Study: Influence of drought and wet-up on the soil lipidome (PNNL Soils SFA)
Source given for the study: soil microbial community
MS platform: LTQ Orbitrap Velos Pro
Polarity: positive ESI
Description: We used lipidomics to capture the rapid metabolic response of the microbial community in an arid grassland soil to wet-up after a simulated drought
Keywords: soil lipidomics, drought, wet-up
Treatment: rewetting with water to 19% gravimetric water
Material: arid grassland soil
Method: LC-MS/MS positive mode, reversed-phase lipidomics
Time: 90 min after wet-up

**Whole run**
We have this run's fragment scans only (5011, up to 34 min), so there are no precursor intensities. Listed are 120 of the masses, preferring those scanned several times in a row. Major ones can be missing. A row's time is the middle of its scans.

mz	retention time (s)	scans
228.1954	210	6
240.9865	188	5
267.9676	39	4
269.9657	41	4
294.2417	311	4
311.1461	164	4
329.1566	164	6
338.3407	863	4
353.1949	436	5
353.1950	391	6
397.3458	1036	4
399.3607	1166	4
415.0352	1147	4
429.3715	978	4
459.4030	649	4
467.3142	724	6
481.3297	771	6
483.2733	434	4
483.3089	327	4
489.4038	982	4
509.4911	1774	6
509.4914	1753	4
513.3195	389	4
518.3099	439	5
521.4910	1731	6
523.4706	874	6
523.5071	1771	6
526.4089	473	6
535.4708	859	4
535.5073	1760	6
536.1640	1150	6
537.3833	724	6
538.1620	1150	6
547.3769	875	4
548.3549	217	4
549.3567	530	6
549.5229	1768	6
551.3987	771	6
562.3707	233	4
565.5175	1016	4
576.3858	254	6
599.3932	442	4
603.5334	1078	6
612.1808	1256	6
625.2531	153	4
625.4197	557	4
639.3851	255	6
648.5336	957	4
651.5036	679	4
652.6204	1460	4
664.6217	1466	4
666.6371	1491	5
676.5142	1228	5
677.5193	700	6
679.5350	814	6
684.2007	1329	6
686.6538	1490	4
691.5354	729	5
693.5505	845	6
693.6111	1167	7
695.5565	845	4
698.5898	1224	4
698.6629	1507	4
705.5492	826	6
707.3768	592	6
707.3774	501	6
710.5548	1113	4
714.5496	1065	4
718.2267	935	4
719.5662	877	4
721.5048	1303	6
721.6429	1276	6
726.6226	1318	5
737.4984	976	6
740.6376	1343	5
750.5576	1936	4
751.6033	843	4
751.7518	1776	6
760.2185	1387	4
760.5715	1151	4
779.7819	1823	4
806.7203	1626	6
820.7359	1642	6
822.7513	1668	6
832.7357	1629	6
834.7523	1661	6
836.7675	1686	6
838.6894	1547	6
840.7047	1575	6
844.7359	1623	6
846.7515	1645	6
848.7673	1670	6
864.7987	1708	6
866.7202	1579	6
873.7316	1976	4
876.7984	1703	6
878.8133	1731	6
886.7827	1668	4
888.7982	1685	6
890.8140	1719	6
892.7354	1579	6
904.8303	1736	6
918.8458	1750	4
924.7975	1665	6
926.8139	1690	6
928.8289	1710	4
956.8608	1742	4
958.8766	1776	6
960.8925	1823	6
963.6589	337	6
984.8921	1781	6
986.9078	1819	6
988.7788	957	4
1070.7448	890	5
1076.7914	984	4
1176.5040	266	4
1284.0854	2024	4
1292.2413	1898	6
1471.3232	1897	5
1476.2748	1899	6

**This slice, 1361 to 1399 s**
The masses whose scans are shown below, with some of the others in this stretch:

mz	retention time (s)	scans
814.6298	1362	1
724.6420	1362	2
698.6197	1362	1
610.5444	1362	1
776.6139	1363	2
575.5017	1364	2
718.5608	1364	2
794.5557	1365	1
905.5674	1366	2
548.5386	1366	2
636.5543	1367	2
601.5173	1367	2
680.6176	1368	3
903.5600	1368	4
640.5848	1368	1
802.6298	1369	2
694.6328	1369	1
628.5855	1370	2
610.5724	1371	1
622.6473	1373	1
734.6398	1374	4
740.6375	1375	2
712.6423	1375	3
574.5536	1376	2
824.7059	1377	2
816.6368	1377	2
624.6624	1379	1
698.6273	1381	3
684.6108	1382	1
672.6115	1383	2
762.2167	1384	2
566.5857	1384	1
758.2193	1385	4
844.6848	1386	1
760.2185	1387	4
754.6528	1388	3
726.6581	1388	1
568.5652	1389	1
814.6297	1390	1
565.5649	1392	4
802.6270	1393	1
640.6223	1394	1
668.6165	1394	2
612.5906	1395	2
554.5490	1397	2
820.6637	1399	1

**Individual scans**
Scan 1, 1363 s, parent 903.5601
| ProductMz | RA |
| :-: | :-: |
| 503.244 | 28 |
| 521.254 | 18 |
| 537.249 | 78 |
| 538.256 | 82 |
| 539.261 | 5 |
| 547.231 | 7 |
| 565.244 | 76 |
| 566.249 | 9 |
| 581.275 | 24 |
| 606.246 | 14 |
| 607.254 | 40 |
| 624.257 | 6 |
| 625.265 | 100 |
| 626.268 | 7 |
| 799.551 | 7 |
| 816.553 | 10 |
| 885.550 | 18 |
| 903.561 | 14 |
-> [M+H]+ of C55H74N4O7; a weak lead is C=Cc1c(C)c2cc3nc(c4c5nc(cc6[nH]c(cc1[nH]2)c(C)c6CC)C(C)=C5C(=O)OC4(O)C(=O)OC)C(CCC(=O)OCC=C(C)CCCC(C)CCCC(C)CCCC(C)C)C3C or something close to it. Estimated probability 0.63.
Peak assignments:
  903.561 C55H75N4O7+ (precursor)
  885.550 C55H73N4O6+
  816.553 C54H74NO5+
  625.265 C35H37N4O7+
  607.254 C35H35N4O6+
  606.246 C37H36NO7+
  581.275 C34H37N4O5+
  565.244 C33H33N4O5+
  547.231 C33H31N4O4+
  538.256 C34H36NO5+
  537.249 C32H33N4O4+

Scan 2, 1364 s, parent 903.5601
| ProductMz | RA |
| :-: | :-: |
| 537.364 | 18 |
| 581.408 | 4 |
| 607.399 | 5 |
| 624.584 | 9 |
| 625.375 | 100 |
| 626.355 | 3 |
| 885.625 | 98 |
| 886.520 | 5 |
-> [M+H]+ of C55H74N4O7; a weak lead is C=Cc1c(C)c2cc3nc(c4c5nc(cc6[nH]c(cc1[nH]2)c(C)c6CC)C(C)=C5C(=O)OC4(O)C(=O)OC)C(CCC(=O)OCC=C(C)CCCC(C)CCCC(C)CCCC(C)C)C3C or something close to it. A better scan would help confirm this. Estimated probability 0.57.
Peak assignments:
  537.364 C28H49N4O6+

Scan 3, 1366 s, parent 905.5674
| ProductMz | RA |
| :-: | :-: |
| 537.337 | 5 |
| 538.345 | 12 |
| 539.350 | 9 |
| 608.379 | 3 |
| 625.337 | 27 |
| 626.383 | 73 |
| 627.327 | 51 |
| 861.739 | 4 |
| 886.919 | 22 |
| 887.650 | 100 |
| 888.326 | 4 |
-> Best ion formula, uncertain: C55H75N4O7+. The selected precursor is its M+2 isotope peak. Estimated probability 0.71.

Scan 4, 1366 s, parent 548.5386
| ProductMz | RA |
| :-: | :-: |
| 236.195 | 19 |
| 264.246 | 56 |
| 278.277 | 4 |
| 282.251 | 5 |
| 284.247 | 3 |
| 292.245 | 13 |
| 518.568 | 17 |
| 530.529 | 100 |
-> Reads as inorganic or metal-containing ion. Estimated probability 0.80.

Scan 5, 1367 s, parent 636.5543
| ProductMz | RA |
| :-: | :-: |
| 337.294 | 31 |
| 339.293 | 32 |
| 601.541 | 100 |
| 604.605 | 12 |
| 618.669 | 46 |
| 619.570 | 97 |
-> Best ion formula, uncertain: C39H74NO5+. A better scan would help confirm this. Much of the strong signal is not assigned to this ion.

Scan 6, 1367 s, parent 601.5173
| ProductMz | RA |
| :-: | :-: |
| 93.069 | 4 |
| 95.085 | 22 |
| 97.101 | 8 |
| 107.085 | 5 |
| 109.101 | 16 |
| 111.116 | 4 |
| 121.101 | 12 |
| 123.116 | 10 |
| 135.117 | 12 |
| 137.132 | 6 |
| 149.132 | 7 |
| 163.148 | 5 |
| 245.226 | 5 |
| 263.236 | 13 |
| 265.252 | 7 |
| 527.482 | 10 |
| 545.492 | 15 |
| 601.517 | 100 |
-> Best ion formula, uncertain: C39H69O4+. Estimated probability 0.85.
Peak assignments:
  601.517 C39H69O4+ (precursor)
  545.492 C36H65O3+
  527.482 C36H63O2+
  265.252 C18H33O+
  263.236 C18H31O+
  245.226 C18H29+
  163.148 C12H19+
  149.132 C11H17+
  137.132 C10H17+
  135.117 C10H15+
  123.116 C9H15+
  121.101 C9H13+
  111.116 C8H15+
  109.101 C8H13+
  107.085 C8H11+
  97.101 C7H13+
  95.085 C7H11+
  93.069 C7H9+

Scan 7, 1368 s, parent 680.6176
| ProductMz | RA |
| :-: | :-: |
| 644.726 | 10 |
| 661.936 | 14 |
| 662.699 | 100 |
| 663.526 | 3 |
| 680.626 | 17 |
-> Reads as inorganic or metal-containing ion. Estimated probability 0.65.

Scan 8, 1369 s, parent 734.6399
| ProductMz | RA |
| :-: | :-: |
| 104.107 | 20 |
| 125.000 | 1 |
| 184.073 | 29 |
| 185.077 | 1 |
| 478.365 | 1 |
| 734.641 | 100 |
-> A weak lead: PC O-34:0, C42H88NO6P, [M+H]+. Estimated probability 0.57.
Peak assignments:
  734.641 C42H89NO6P+ (precursor)
  184.073 C5H15NO4P+
  125.000 C2H6O4P+
  104.107 C5H14NO+

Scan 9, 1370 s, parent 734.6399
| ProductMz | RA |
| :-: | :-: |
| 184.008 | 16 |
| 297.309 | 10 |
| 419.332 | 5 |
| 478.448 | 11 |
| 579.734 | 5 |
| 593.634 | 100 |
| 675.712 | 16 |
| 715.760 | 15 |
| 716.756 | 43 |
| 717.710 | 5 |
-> Best ion formula, uncertain: C42H89NO6P+. A better scan would help confirm this.

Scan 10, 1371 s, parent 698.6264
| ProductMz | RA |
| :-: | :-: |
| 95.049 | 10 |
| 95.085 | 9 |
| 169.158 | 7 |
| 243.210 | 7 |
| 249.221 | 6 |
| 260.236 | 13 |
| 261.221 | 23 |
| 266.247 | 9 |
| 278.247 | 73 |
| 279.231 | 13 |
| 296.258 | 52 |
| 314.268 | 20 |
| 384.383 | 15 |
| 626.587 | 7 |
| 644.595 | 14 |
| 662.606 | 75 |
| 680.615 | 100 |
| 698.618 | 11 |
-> C42H84NO6+; most likely C42H83NO6 as [M+H]+. No structure assigned. Estimated probability 0.99.
Peak assignments:
  680.615 C42H82NO5+
  662.606 C42H80NO4+
  644.595 C42H78NO3+
  626.587 C42H76NO2+
  384.383 C24H50NO2+
  314.268 C18H36NO3+
  296.258 C18H34NO2+
  279.231 C18H31O2+
  278.247 C18H32NO+
  266.247 C17H32NO+
  261.221 C18H29O+
  260.236 C18H30N+
  249.221 C17H29O+
  243.210 C18H27+
  169.158 C11H21O+
  95.085 C7H11+
  95.049 C6H7O+

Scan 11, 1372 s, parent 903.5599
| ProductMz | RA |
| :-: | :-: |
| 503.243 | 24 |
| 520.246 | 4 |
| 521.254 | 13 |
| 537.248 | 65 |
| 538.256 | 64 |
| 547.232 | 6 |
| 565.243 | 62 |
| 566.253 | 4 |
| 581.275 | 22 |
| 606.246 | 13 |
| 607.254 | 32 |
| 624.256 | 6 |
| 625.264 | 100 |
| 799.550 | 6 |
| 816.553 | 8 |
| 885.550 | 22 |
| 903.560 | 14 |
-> [M+H]+ of C55H74N4O7; a weak lead is C=Cc1c(C)c2cc3nc(c4c5nc(cc6[nH]c(cc1[nH]2)c(C)c6CC)C(C)=C5C(=O)OC4(O)C(=O)OC)C(CCC(=O)OCC=C(C)CCCC(C)CCCC(C)CCCC(C)C)C3C or something close to it. Estimated probability 0.63. Likely class: Tetrapyrroles and derivatives.
Peak assignments:
  903.560 C55H75N4O7+ (precursor)
  885.550 C55H73N4O6+
  625.264 C35H37N4O7+
  607.254 C35H35N4O6+
  606.246 C37H36NO7+
  581.275 C34H37N4O5+
  565.243 C33H33N4O5+
  547.232 C33H31N4O4+
  538.256 C34H36NO5+
  537.248 C32H33N4O4+

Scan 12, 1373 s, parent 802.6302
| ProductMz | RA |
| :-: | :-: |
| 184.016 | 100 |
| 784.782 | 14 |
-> Best ion formula, uncertain: C45H89NO8P+. A better scan would help confirm this. Estimated probability 0.69.
Peak assignments:
  184.016 C7H7NO3P+

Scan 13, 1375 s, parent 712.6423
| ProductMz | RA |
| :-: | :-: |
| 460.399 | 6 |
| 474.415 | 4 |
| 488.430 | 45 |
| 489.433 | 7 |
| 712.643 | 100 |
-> Best ion formula, uncertain: C43H86NO6+. Estimated probability 0.52.
Peak assignments:
  712.643 C43H86NO6+ (precursor)
  488.430 C28H58NO5+
  474.415 C27H56NO5+
  460.399 C26H54NO5+

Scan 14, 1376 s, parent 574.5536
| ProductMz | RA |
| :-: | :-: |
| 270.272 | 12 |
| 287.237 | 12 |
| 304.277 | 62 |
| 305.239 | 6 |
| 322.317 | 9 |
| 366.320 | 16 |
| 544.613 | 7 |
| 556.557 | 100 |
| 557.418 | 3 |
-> Composition C38H72NO2+; not identified further. A better scan would help confirm this. Much of the strong signal is not assigned to this ion.

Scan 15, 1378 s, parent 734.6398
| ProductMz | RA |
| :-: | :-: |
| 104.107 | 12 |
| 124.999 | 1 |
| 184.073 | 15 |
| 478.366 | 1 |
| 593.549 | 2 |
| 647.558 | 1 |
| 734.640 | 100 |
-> A weak lead: PC O-34:0, C42H88NO6P, [M+H]+. Estimated probability 0.57.
Peak assignments:
  734.640 C42H89NO6P+ (precursor)
  184.073 C5H15NO4P+
  104.107 C5H14NO+

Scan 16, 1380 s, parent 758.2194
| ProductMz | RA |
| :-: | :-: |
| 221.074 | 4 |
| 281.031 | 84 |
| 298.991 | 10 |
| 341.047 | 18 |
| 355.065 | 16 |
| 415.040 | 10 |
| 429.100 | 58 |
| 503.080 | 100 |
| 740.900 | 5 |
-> Reads as siloxane background ion. A better scan would help confirm this. Estimated probability 0.93.

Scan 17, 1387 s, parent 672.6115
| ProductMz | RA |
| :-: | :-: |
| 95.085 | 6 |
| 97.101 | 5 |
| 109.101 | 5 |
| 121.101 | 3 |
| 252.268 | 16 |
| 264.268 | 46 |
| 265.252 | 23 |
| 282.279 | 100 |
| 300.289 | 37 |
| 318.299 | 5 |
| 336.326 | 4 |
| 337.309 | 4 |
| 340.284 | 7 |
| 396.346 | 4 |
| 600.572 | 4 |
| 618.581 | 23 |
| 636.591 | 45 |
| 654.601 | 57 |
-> A weak lead: Cer 40:0;O5, C40H81NO6, [M+H]+. Estimated probability 0.68.
Peak assignments:
  654.601 C40H80NO5+
  636.591 C40H78NO4+
  618.581 C40H76NO3+
  340.284 C20H38NO3+
  337.309 C22H41O2+
  336.326 C22H42NO+
  318.299 C18H40NO3+
  300.289 C18H38NO2+
  282.279 C18H36NO+
  265.252 C18H33O+
  264.268 C18H34N+
  252.268 C17H34N+
  109.101 C8H13+
  97.101 C7H13+
  95.085 C7H11+

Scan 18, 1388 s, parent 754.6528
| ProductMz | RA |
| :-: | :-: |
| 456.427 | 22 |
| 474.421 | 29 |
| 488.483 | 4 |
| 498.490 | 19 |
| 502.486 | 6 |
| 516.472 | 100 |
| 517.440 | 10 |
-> Composition C45H88NO7+; not identified further. A better scan would help confirm this. Estimated probability 0.98.
Peak assignments:
  488.483 C33H62NO+

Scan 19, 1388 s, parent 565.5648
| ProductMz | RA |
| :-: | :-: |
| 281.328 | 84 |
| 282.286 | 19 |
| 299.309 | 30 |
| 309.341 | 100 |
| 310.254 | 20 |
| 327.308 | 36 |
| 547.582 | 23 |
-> Composition C36H73N2O2+; not identified further. A better scan would help confirm this. Much of the strong signal is not assigned to this ion.

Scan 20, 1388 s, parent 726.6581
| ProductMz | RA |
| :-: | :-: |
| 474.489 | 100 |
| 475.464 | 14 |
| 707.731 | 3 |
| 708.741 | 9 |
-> Best ion formula, uncertain: C44H88NO6+. A better scan would help confirm this.

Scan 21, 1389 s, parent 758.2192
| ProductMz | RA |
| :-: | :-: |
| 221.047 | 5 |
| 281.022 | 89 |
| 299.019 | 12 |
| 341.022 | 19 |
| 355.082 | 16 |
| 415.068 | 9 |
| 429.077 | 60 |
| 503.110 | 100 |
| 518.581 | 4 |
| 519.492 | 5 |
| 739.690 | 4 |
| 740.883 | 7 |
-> Reads as siloxane background ion. A better scan would help confirm this. Estimated probability 0.93.

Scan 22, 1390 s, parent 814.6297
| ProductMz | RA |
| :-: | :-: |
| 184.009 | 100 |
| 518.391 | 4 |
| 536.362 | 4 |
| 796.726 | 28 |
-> Best ion formula, uncertain: C46H89NO8P+.

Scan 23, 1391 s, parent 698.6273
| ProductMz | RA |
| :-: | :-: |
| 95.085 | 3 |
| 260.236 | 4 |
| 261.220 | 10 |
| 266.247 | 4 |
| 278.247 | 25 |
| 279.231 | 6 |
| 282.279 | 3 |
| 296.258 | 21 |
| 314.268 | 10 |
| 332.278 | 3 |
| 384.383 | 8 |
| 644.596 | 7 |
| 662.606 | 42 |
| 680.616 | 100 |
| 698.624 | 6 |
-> C42H84NO6+; most likely C42H83NO6 as [M+H]+. No structure assigned. Estimated probability 0.99.
Peak assignments:
  698.624 C42H84NO6+ (precursor)
  680.616 C42H82NO5+
  662.606 C42H80NO4+
  644.596 C42H78NO3+
  384.383 C24H50NO2+
  314.268 C18H36NO3+
  296.258 C18H34NO2+
  279.231 C18H31O2+
  278.247 C18H32NO+
  261.220 C18H29O+

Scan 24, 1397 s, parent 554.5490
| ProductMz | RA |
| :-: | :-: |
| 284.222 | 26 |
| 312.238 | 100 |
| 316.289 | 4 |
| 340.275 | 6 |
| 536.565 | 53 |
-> Best ion formula, uncertain: C35H72NO3+. Much of the strong signal is not assigned to this ion.

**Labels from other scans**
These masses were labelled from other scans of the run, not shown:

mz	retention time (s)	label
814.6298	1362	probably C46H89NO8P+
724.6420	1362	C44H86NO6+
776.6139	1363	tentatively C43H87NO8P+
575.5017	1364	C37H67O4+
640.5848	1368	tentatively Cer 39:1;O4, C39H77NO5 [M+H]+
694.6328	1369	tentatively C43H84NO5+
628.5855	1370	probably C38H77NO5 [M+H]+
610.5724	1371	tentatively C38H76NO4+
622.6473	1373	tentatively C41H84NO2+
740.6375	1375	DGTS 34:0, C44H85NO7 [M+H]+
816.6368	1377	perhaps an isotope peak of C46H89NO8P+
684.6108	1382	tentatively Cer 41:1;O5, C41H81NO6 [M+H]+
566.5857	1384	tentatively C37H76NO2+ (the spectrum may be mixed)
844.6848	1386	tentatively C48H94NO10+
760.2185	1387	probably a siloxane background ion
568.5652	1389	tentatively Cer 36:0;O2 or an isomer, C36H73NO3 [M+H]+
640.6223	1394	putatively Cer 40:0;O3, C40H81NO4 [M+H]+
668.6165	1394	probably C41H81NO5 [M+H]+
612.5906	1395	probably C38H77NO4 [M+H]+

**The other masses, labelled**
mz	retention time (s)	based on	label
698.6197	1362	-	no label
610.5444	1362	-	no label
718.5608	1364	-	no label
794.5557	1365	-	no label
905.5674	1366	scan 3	perhaps an isotope peak of C55H75N4O7+
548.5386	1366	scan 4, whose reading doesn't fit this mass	no label
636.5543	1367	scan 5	tentatively C39H74NO5+ (the spectrum may be mixed)
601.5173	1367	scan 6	tentatively C39H69O4+
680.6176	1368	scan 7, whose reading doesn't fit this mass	no label
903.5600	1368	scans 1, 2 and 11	tentatively C=Cc1c(C)c2cc3nc(c4c5nc(cc6[nH]c(cc1[nH]2)c(C)c6CC)C(C)=C5C(=O)OC4(O)C(=O)OC)C(CCC(=O)OCC=C(C)CCCC(C)CCCC(C)CCCC(C)C)C3C or an isomer, C55H74N4O7 [M+H]+
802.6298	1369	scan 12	tentatively C45H89NO8P+
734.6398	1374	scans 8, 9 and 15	tentatively PC O-34:0, C42H88NO6P [M+H]+
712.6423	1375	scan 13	tentatively C43H86NO6+
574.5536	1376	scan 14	probably C38H72NO2+ (the spectrum may be mixed)
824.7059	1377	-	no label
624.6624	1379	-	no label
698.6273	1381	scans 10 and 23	probably C42H83NO6 [M+H]+
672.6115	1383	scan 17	tentatively Cer 40:0;O5, C40H81NO6 [M+H]+
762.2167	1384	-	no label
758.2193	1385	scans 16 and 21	probably a siloxane background ion
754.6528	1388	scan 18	probably C45H88NO7+
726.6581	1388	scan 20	tentatively C44H88NO6+
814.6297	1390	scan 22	tentatively C46H89NO8P+
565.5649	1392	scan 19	probably C36H73N2O2+ (the spectrum may be mixed)
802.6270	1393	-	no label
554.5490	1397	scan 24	tentatively C35H72NO3+ (the spectrum may be mixed)
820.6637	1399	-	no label